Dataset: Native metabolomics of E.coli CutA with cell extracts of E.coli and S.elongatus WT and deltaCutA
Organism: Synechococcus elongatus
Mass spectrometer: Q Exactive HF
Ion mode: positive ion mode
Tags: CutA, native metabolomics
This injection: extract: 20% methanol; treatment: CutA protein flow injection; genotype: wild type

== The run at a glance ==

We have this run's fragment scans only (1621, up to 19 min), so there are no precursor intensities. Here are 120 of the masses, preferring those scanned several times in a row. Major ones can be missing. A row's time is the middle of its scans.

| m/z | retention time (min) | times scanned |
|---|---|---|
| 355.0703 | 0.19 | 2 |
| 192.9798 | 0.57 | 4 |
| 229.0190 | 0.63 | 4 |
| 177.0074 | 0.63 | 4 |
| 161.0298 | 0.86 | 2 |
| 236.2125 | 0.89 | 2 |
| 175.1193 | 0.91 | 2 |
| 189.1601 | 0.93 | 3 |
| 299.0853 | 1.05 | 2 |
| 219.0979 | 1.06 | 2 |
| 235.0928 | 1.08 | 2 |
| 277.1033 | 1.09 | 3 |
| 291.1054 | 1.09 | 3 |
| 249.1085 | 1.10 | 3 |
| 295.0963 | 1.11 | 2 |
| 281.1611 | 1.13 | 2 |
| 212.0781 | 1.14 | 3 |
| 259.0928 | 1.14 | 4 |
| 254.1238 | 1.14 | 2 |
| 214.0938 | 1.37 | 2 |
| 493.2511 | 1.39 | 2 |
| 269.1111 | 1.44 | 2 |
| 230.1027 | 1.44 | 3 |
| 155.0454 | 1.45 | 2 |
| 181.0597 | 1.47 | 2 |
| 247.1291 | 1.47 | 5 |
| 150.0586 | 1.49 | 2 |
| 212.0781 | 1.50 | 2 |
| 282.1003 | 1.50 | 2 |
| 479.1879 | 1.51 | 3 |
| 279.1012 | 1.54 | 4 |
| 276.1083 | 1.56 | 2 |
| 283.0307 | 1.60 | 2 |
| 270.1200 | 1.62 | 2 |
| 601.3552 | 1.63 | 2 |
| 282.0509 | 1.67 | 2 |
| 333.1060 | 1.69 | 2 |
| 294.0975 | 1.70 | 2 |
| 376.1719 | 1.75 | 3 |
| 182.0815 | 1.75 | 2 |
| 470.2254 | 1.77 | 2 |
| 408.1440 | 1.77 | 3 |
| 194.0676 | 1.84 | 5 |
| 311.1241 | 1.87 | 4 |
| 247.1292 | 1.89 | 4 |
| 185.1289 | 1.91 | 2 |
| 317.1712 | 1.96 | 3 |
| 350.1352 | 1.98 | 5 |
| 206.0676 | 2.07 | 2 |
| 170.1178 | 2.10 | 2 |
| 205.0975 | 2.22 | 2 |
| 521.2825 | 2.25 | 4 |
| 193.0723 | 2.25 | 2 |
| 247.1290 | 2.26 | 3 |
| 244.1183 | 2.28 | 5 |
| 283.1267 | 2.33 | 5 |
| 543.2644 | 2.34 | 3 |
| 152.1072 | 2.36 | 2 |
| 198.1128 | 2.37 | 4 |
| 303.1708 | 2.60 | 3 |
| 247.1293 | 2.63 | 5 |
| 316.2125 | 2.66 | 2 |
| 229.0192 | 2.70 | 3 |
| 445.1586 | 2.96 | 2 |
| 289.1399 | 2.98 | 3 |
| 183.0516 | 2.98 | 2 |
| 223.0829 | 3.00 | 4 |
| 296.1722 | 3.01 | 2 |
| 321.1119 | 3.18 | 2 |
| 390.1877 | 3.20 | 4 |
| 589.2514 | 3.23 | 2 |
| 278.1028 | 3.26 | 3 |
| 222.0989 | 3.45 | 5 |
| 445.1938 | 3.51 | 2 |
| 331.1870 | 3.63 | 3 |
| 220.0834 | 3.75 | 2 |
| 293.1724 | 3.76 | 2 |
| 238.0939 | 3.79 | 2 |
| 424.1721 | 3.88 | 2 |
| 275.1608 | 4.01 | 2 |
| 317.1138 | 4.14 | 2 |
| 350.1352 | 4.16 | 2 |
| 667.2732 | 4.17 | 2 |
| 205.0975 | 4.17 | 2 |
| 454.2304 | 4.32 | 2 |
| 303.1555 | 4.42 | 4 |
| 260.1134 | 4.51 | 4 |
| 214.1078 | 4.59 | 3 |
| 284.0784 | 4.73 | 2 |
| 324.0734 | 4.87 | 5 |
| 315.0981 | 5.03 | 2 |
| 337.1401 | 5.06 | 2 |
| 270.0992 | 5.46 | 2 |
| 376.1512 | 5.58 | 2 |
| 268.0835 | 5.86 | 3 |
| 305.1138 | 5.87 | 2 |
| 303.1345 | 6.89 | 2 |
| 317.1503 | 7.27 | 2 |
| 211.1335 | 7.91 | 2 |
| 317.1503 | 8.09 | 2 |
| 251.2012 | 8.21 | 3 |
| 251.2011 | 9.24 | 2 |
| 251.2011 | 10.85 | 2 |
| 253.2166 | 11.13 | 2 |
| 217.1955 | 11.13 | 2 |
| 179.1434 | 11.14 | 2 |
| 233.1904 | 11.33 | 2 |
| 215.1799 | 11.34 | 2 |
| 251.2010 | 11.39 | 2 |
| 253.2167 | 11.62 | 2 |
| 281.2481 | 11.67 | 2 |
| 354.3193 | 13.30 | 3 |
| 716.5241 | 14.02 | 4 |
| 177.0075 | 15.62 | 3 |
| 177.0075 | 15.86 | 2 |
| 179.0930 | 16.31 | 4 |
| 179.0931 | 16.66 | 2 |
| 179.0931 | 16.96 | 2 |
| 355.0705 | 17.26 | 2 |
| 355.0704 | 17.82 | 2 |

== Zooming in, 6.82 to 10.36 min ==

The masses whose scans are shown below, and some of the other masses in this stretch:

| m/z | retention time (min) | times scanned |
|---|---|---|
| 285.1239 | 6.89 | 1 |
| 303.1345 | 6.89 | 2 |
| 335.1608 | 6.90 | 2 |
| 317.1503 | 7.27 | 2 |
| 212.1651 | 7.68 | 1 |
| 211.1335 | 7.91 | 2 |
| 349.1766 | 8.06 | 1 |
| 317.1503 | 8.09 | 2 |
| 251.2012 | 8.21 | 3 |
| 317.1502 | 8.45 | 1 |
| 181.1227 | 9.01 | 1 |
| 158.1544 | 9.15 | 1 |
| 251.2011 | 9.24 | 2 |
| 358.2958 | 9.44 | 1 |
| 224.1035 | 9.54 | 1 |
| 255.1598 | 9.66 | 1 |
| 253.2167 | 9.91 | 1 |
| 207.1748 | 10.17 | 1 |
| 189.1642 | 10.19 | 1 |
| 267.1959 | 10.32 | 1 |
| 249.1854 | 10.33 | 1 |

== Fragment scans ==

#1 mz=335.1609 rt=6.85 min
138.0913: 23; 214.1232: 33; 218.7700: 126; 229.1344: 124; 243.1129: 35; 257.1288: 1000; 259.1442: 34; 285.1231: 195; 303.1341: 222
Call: Ion C17H23N2O5+, likely [M+H]+ of C17H22N2O5; structure open.
Peaks: m/z 229.1344 C14H17N2O+; m/z 257.1288 C15H17N2O2+; m/z 285.1231 C16H17N2O3+; m/z 303.1341 C16H19N2O4+

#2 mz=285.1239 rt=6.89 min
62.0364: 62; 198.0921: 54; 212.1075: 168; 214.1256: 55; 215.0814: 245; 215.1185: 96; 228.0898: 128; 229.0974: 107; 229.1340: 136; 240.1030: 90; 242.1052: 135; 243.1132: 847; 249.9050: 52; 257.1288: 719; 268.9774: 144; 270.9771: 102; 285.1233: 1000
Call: Ion formula C16H17N2O3+; adduct and structure open.
Peaks: m/z 198.0921 C13H12NO+; m/z 212.1075 C14H14NO+; m/z 215.0814 C12H11N2O2+; m/z 215.1185 C13H15N2O+; m/z 228.0898 C13H12N2O2+•; m/z 229.0974 C13H13N2O2+; m/z 229.1340 C14H17N2O+; m/z 240.1030 C15H14NO2+; m/z 242.1052 C14H14N2O2+•; m/z 243.1132 C14H15N2O2+; m/z 257.1288 C15H17N2O2+; m/z 285.1233 C16H17N2O3+ (precursor)

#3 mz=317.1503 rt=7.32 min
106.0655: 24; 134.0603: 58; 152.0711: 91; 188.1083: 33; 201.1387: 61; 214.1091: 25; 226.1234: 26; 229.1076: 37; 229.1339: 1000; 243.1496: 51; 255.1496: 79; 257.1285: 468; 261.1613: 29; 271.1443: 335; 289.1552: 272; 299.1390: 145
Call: Ion C17H21N2O4+, likely [M+H]+ of C17H20N2O4; structure open. Class: Tetrapyrroles and derivatives.
Structure candidates for C17H20N2O4 [M+H]+, most likely first: CCC1=C(C)C(=O)NC1=Cc1[nH]c(C=O)c(CCC(=O)O)c1C (in silico) 11%; CCC1=C(C)C(=Cc2[nH]c(C=O)c(CCC(=O)O)c2C)NC1=O (in silico) 5%; something else 84%
Peaks: m/z 134.0603 C8H8NO+; m/z 152.0711 C8H10NO2+; m/z 201.1387 C13H17N2+; m/z 229.1339 C14H17N2O+; m/z 243.1496 C15H19N2O+; m/z 255.1496 C16H19N2O+; m/z 257.1285 C15H17N2O2+; m/z 271.1443 C16H19N2O2+; m/z 289.1552 C16H21N2O3+; m/z 299.1390 C17H19N2O3+

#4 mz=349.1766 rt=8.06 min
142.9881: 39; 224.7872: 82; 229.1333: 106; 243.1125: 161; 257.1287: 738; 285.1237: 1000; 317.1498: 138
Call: Ion C18H25N2O5+, likely [M+H]+ of C18H24N2O5; structure open.
Peaks: m/z 229.1333 C14H17N2O+; m/z 243.1125 C14H15N2O2+; m/z 257.1287 C15H17N2O2+; m/z 285.1237 C16H17N2O3+; m/z 317.1498 C17H21N2O4+

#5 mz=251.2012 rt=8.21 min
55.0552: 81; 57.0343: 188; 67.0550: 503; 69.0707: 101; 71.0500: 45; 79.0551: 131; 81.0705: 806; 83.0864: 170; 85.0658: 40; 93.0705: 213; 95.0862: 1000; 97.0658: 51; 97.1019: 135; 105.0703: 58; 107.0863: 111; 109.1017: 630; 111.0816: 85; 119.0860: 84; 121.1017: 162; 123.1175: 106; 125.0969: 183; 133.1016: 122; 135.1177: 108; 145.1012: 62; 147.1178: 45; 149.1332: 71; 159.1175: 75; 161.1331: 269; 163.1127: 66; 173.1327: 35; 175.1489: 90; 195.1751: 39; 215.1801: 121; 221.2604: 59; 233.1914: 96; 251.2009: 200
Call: Ion formula C16H27O2+; adduct and structure open.
Peaks: m/z 55.0552 C4H7+; m/z 57.0343 C3H5O+; m/z 67.0550 C5H7+; m/z 69.0707 C5H9+; m/z 71.0500 C4H7O+; m/z 79.0551 C6H7+; m/z 81.0705 C6H9+; m/z 83.0864 C6H11+; m/z 93.0705 C7H9+; m/z 95.0862 C7H11+; m/z 97.0658 C6H9O+; m/z 97.1019 C7H13+; m/z 105.0703 C8H9+; m/z 107.0863 C8H11+; m/z 109.1017 C8H13+; m/z 111.0816 C7H11O+; m/z 119.0860 C9H11+; m/z 121.1017 C9H13+; m/z 123.1175 C9H15+; m/z 125.0969 C8H13O+; m/z 133.1016 C10H13+; m/z 135.1177 C10H15+; m/z 147.1178 C11H15+; m/z 149.1332 C11H17+; m/z 161.1331 C12H17+; m/z 163.1127 C11H15O+; m/z 175.1489 C13H19+; m/z 215.1801 C16H23+; m/z 233.1914 C16H25O+; m/z 251.2009 C16H27O2+ (precursor)

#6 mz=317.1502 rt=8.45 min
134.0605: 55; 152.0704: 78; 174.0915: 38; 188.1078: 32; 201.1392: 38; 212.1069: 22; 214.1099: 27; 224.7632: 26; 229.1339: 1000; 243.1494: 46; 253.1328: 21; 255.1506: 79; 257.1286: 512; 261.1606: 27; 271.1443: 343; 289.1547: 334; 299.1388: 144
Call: Ion C17H21N2O4+, likely [M+H]+ of C17H20N2O4; structure open.
Structure candidates for C17H20N2O4 [M+H]+, most likely first: CCC1=C(C)C(=O)NC1=Cc1[nH]c(C=O)c(CCC(=O)O)c1C (in silico) 11%; CCC1=C(C)C(=Cc2[nH]c(C=O)c(CCC(=O)O)c2C)NC1=O (in silico) 5%; something else 84%
Peaks: m/z 134.0605 C8H8NO+; m/z 152.0704 C8H10NO2+; m/z 229.1339 C14H17N2O+; m/z 243.1494 C15H19N2O+; m/z 255.1506 C16H19N2O+; m/z 257.1286 C15H17N2O2+; m/z 271.1443 C16H19N2O2+; m/z 289.1547 C16H21N2O3+; m/z 299.1388 C17H19N2O3+

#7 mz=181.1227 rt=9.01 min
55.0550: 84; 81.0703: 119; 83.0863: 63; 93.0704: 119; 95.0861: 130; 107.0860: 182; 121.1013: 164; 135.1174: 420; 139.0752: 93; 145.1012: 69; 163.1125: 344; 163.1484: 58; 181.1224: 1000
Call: C11H16O2, seen as [M+H]+. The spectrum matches Dihydroactinidiolide, CC1(C)CCCC2(C)OC(=O)C=C12 (MSI level 2). Belongs to Organoheterocyclic compounds / Benzofurans.
Peaks: m/z 55.0550 C4H7+; m/z 81.0703 C6H9+; m/z 83.0863 C6H11+; m/z 93.0704 C7H9+; m/z 95.0861 C7H11+; m/z 107.0860 C8H11+; m/z 121.1013 C9H13+; m/z 135.1174 C10H15+; m/z 139.0752 C8H11O2+; m/z 145.1012 C11H13+; m/z 163.1125 C11H15O+; m/z 181.1224 C11H17O2+ (precursor)

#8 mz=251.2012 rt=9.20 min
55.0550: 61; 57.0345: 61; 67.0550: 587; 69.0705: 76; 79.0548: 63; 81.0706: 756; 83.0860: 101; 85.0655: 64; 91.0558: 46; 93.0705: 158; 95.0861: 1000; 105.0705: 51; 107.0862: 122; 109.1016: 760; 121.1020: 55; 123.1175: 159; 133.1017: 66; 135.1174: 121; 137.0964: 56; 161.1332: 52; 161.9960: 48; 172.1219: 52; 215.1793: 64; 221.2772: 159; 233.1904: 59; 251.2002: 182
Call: Ion formula C16H27O2+; adduct and structure open.
Peaks: m/z 55.0550 C4H7+; m/z 57.0345 C3H5O+; m/z 67.0550 C5H7+; m/z 69.0705 C5H9+; m/z 79.0548 C6H7+; m/z 81.0706 C6H9+; m/z 83.0860 C6H11+; m/z 85.0655 C5H9O+; m/z 93.0705 C7H9+; m/z 95.0861 C7H11+; m/z 105.0705 C8H9+; m/z 107.0862 C8H11+; m/z 109.1016 C8H13+; m/z 121.1020 C9H13+; m/z 123.1175 C9H15+; m/z 133.1017 C10H13+; m/z 135.1174 C10H15+; m/z 137.0964 C9H13O+; m/z 161.1332 C12H17+; m/z 215.1793 C16H23+; m/z 233.1904 C16H25O+; m/z 251.2002 C16H27O2+ (precursor)

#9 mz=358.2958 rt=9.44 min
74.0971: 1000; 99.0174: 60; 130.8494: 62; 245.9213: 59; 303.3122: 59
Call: Ion formula C20H40NO4+; adduct and structure open.
Peaks: m/z 74.0971 C4H12N+

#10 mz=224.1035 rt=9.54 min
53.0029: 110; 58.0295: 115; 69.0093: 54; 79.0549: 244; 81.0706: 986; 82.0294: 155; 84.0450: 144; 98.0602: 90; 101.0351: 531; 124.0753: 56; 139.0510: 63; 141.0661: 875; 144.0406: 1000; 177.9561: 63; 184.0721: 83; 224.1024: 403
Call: Ion C10H14N3O3+, likely [M+H]+ of C10H13N3O3; structure open.
Peaks: m/z 53.0029 C3HO+; m/z 58.0295 C2H4NO+; m/z 69.0093 C2HN2O+; m/z 79.0549 C6H7+; m/z 81.0706 C6H9+; m/z 82.0294 C4H4NO+; m/z 84.0450 C4H6NO+; m/z 98.0602 C5H8NO+; m/z 101.0351 C3H5N2O2+; m/z 124.0753 C7H10NO+; m/z 139.0510 C6H7N2O2+; m/z 141.0661 C6H9N2O2+; m/z 144.0406 C4H6N3O3+; m/z 224.1024 C10H14N3O3+ (precursor)

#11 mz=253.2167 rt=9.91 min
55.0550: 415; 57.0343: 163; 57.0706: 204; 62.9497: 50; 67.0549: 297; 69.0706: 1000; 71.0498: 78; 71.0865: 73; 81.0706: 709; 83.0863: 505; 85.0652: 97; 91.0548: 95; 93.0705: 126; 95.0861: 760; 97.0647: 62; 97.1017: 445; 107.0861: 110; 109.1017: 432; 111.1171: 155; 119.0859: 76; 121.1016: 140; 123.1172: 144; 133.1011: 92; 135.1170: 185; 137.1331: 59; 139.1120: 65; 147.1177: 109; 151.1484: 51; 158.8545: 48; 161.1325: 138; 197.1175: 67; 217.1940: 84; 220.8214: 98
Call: Ion formula C16H29O2+; adduct and structure open. Class: Fatty Acyls.
Peaks: m/z 55.0550 C4H7+; m/z 57.0343 C3H5O+; m/z 57.0706 C4H9+; m/z 67.0549 C5H7+; m/z 69.0706 C5H9+; m/z 71.0498 C4H7O+; m/z 71.0865 C5H11+; m/z 81.0706 C6H9+; m/z 83.0863 C6H11+; m/z 85.0652 C5H9O+; m/z 91.0548 C7H7+; m/z 93.0705 C7H9+; m/z 95.0861 C7H11+; m/z 97.0647 C6H9O+; m/z 97.1017 C7H13+; m/z 107.0861 C8H11+; m/z 109.1017 C8H13+; m/z 111.1171 C8H15+; m/z 119.0859 C9H11+; m/z 121.1016 C9H13+; m/z 123.1172 C9H15+; m/z 133.1011 C10H13+; m/z 135.1170 C10H15+; m/z 137.1331 C10H17+; m/z 139.1120 C9H15O+; m/z 151.1484 C11H19+

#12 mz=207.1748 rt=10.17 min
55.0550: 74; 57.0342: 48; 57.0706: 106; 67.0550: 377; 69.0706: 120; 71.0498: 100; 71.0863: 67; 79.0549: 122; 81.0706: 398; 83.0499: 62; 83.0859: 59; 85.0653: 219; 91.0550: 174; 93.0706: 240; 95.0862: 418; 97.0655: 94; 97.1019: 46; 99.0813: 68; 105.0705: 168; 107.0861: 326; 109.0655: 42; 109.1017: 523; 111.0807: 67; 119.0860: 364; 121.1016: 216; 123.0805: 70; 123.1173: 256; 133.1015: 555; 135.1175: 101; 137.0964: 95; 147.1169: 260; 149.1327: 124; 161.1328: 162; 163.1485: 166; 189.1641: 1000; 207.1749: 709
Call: Ion formula C14H23O+; adduct and structure open.
Peaks: m/z 55.0550 C4H7+; m/z 57.0342 C3H5O+; m/z 57.0706 C4H9+; m/z 67.0550 C5H7+; m/z 69.0706 C5H9+; m/z 71.0498 C4H7O+; m/z 71.0863 C5H11+; m/z 79.0549 C6H7+; m/z 81.0706 C6H9+; m/z 83.0499 C5H7O+; m/z 83.0859 C6H11+; m/z 85.0653 C5H9O+; m/z 91.0550 C7H7+; m/z 93.0706 C7H9+; m/z 95.0862 C7H11+; m/z 97.0655 C6H9O+; m/z 97.1019 C7H13+; m/z 99.0813 C6H11O+; m/z 105.0705 C8H9+; m/z 107.0861 C8H11+; m/z 109.0655 C7H9O+; m/z 109.1017 C8H13+; m/z 111.0807 C7H11O+; m/z 119.0860 C9H11+; m/z 121.1016 C9H13+; m/z 123.0805 C8H11O+; m/z 123.1173 C9H15+; m/z 133.1015 C10H13+; m/z 135.1175 C10H15+; m/z 137.0964 C9H13O+; m/z 147.1169 C11H15+; m/z 149.1327 C11H17+; m/z 161.1328 C12H17+; m/z 163.1485 C12H19+; m/z 189.1641 C14H21+; m/z 207.1749 C14H23O+ (precursor)

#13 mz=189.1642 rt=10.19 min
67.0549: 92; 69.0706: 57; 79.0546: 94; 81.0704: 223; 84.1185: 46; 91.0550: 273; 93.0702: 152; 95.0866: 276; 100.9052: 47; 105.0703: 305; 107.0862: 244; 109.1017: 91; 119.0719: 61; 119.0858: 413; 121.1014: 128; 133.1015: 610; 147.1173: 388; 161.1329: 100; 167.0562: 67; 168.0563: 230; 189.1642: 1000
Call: Ion formula C14H21+; adduct and structure open.
Structure candidates for C14H22O [M+H-H2O]+, most likely first: C=C(C)C1CCC2(C)CCC(O)C=C2C1 9%; CC1(O)CCC2C=CCC3C(C21)C3(C)C (in silico) 3%; CC1=CC2(C=CC(C)O2)C(C(C)C)CC1 3%; something else 85%
Peaks: m/z 67.0549 C5H7+; m/z 69.0706 C5H9+; m/z 79.0546 C6H7+; m/z 81.0704 C6H9+; m/z 91.0550 C7H7+; m/z 93.0702 C7H9+; m/z 95.0866 C7H11+; m/z 105.0703 C8H9+; m/z 107.0862 C8H11+; m/z 109.1017 C8H13+; m/z 119.0858 C9H11+; m/z 121.1014 C9H13+; m/z 133.1015 C10H13+; m/z 147.1173 C11H15+; m/z 161.1329 C12H17+; m/z 189.1642 C14H21+ (precursor)

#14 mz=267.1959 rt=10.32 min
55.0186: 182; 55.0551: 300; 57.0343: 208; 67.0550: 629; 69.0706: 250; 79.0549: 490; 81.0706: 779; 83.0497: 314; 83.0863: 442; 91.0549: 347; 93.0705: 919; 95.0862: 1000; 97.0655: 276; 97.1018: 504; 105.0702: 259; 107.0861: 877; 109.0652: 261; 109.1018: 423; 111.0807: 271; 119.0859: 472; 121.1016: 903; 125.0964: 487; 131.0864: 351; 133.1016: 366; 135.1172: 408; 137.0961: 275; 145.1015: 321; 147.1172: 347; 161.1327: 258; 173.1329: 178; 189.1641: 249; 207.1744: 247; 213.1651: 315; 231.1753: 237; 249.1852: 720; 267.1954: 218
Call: Ion formula C16H27O3+; adduct and structure open.
Peaks: m/z 55.0186 C3H3O+; m/z 55.0551 C4H7+; m/z 57.0343 C3H5O+; m/z 67.0550 C5H7+; m/z 69.0706 C5H9+; m/z 79.0549 C6H7+; m/z 81.0706 C6H9+; m/z 83.0497 C5H7O+; m/z 83.0863 C6H11+; m/z 91.0549 C7H7+; m/z 93.0705 C7H9+; m/z 95.0862 C7H11+; m/z 97.0655 C6H9O+; m/z 97.1018 C7H13+; m/z 105.0702 C8H9+; m/z 107.0861 C8H11+; m/z 109.0652 C7H9O+; m/z 109.1018 C8H13+; m/z 111.0807 C7H11O+; m/z 119.0859 C9H11+; m/z 121.1016 C9H13+; m/z 125.0964 C8H13O+; m/z 131.0864 C10H11+; m/z 133.1016 C10H13+; m/z 135.1172 C10H15+; m/z 137.0961 C9H13O+; m/z 145.1015 C11H13+; m/z 147.1172 C11H15+; m/z 161.1327 C12H17+; m/z 173.1329 C13H17+; m/z 189.1641 C14H21+; m/z 207.1744 C14H23O+; m/z 213.1651 C16H21+; m/z 231.1753 C16H23O+; m/z 249.1852 C16H25O2+; m/z 267.1954 C16H27O3+ (precursor)

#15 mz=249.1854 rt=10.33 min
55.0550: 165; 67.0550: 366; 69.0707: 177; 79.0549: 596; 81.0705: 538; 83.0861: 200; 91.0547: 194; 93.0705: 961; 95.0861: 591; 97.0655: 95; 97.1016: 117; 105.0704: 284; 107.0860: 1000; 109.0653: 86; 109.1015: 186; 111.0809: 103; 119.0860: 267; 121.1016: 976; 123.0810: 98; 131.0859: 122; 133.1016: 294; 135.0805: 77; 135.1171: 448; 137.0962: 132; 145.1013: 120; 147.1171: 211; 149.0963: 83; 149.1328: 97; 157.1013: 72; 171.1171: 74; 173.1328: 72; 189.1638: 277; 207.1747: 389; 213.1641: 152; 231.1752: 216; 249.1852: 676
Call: Ion formula C16H25O2+; adduct and structure open.
Peaks: m/z 55.0550 C4H7+; m/z 67.0550 C5H7+; m/z 69.0707 C5H9+; m/z 79.0549 C6H7+; m/z 81.0705 C6H9+; m/z 83.0861 C6H11+; m/z 91.0547 C7H7+; m/z 93.0705 C7H9+; m/z 95.0861 C7H11+; m/z 97.0655 C6H9O+; m/z 97.1016 C7H13+; m/z 105.0704 C8H9+; m/z 107.0860 C8H11+; m/z 109.0653 C7H9O+; m/z 109.1015 C8H13+; m/z 111.0809 C7H11O+; m/z 119.0860 C9H11+; m/z 121.1016 C9H13+; m/z 123.0810 C8H11O+; m/z 131.0859 C10H11+; m/z 133.1016 C10H13+; m/z 135.0805 C9H11O+; m/z 135.1171 C10H15+; m/z 137.0962 C9H13O+; m/z 145.1013 C11H13+; m/z 147.1171 C11H15+; m/z 149.0963 C10H13O+; m/z 149.1328 C11H17+; m/z 171.1171 C13H15+; m/z 173.1328 C13H17+; m/z 189.1638 C14H21+; m/z 207.1747 C14H23O+; m/z 213.1641 C16H21+; m/z 231.1752 C16H23O+; m/z 249.1852 C16H25O2+ (precursor)

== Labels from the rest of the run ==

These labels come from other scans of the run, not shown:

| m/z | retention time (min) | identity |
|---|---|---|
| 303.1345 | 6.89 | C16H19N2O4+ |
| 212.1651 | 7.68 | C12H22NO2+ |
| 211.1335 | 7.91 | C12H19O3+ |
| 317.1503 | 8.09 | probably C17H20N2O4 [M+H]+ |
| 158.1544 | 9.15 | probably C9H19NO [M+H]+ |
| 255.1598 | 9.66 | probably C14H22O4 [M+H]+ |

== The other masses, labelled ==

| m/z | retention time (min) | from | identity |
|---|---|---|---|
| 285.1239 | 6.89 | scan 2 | C16H17N2O3+ |
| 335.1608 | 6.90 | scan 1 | probably C17H22N2O5 [M+H]+ |
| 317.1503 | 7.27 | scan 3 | probably C17H20N2O4 [M+H]+ |
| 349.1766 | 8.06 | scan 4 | probably C18H24N2O5 [M+H]+ |
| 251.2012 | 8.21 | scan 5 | C16H27O2+ |
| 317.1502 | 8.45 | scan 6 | probably C17H20N2O4 [M+H]+ |
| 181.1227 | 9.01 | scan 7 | putatively Dihydroactinidiolide, C11H16O2 [M+H]+ |
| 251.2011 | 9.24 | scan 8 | C16H27O2+ |
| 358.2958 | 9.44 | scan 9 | C20H40NO4+ |
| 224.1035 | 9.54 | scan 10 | probably C10H13N3O3 [M+H]+ |
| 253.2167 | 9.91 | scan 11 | C16H29O2+ |
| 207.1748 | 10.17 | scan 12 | C14H23O+ |
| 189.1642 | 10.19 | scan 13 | C14H21+ |
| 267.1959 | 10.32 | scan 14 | C16H27O3+ |
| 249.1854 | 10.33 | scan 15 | C16H25O2+ |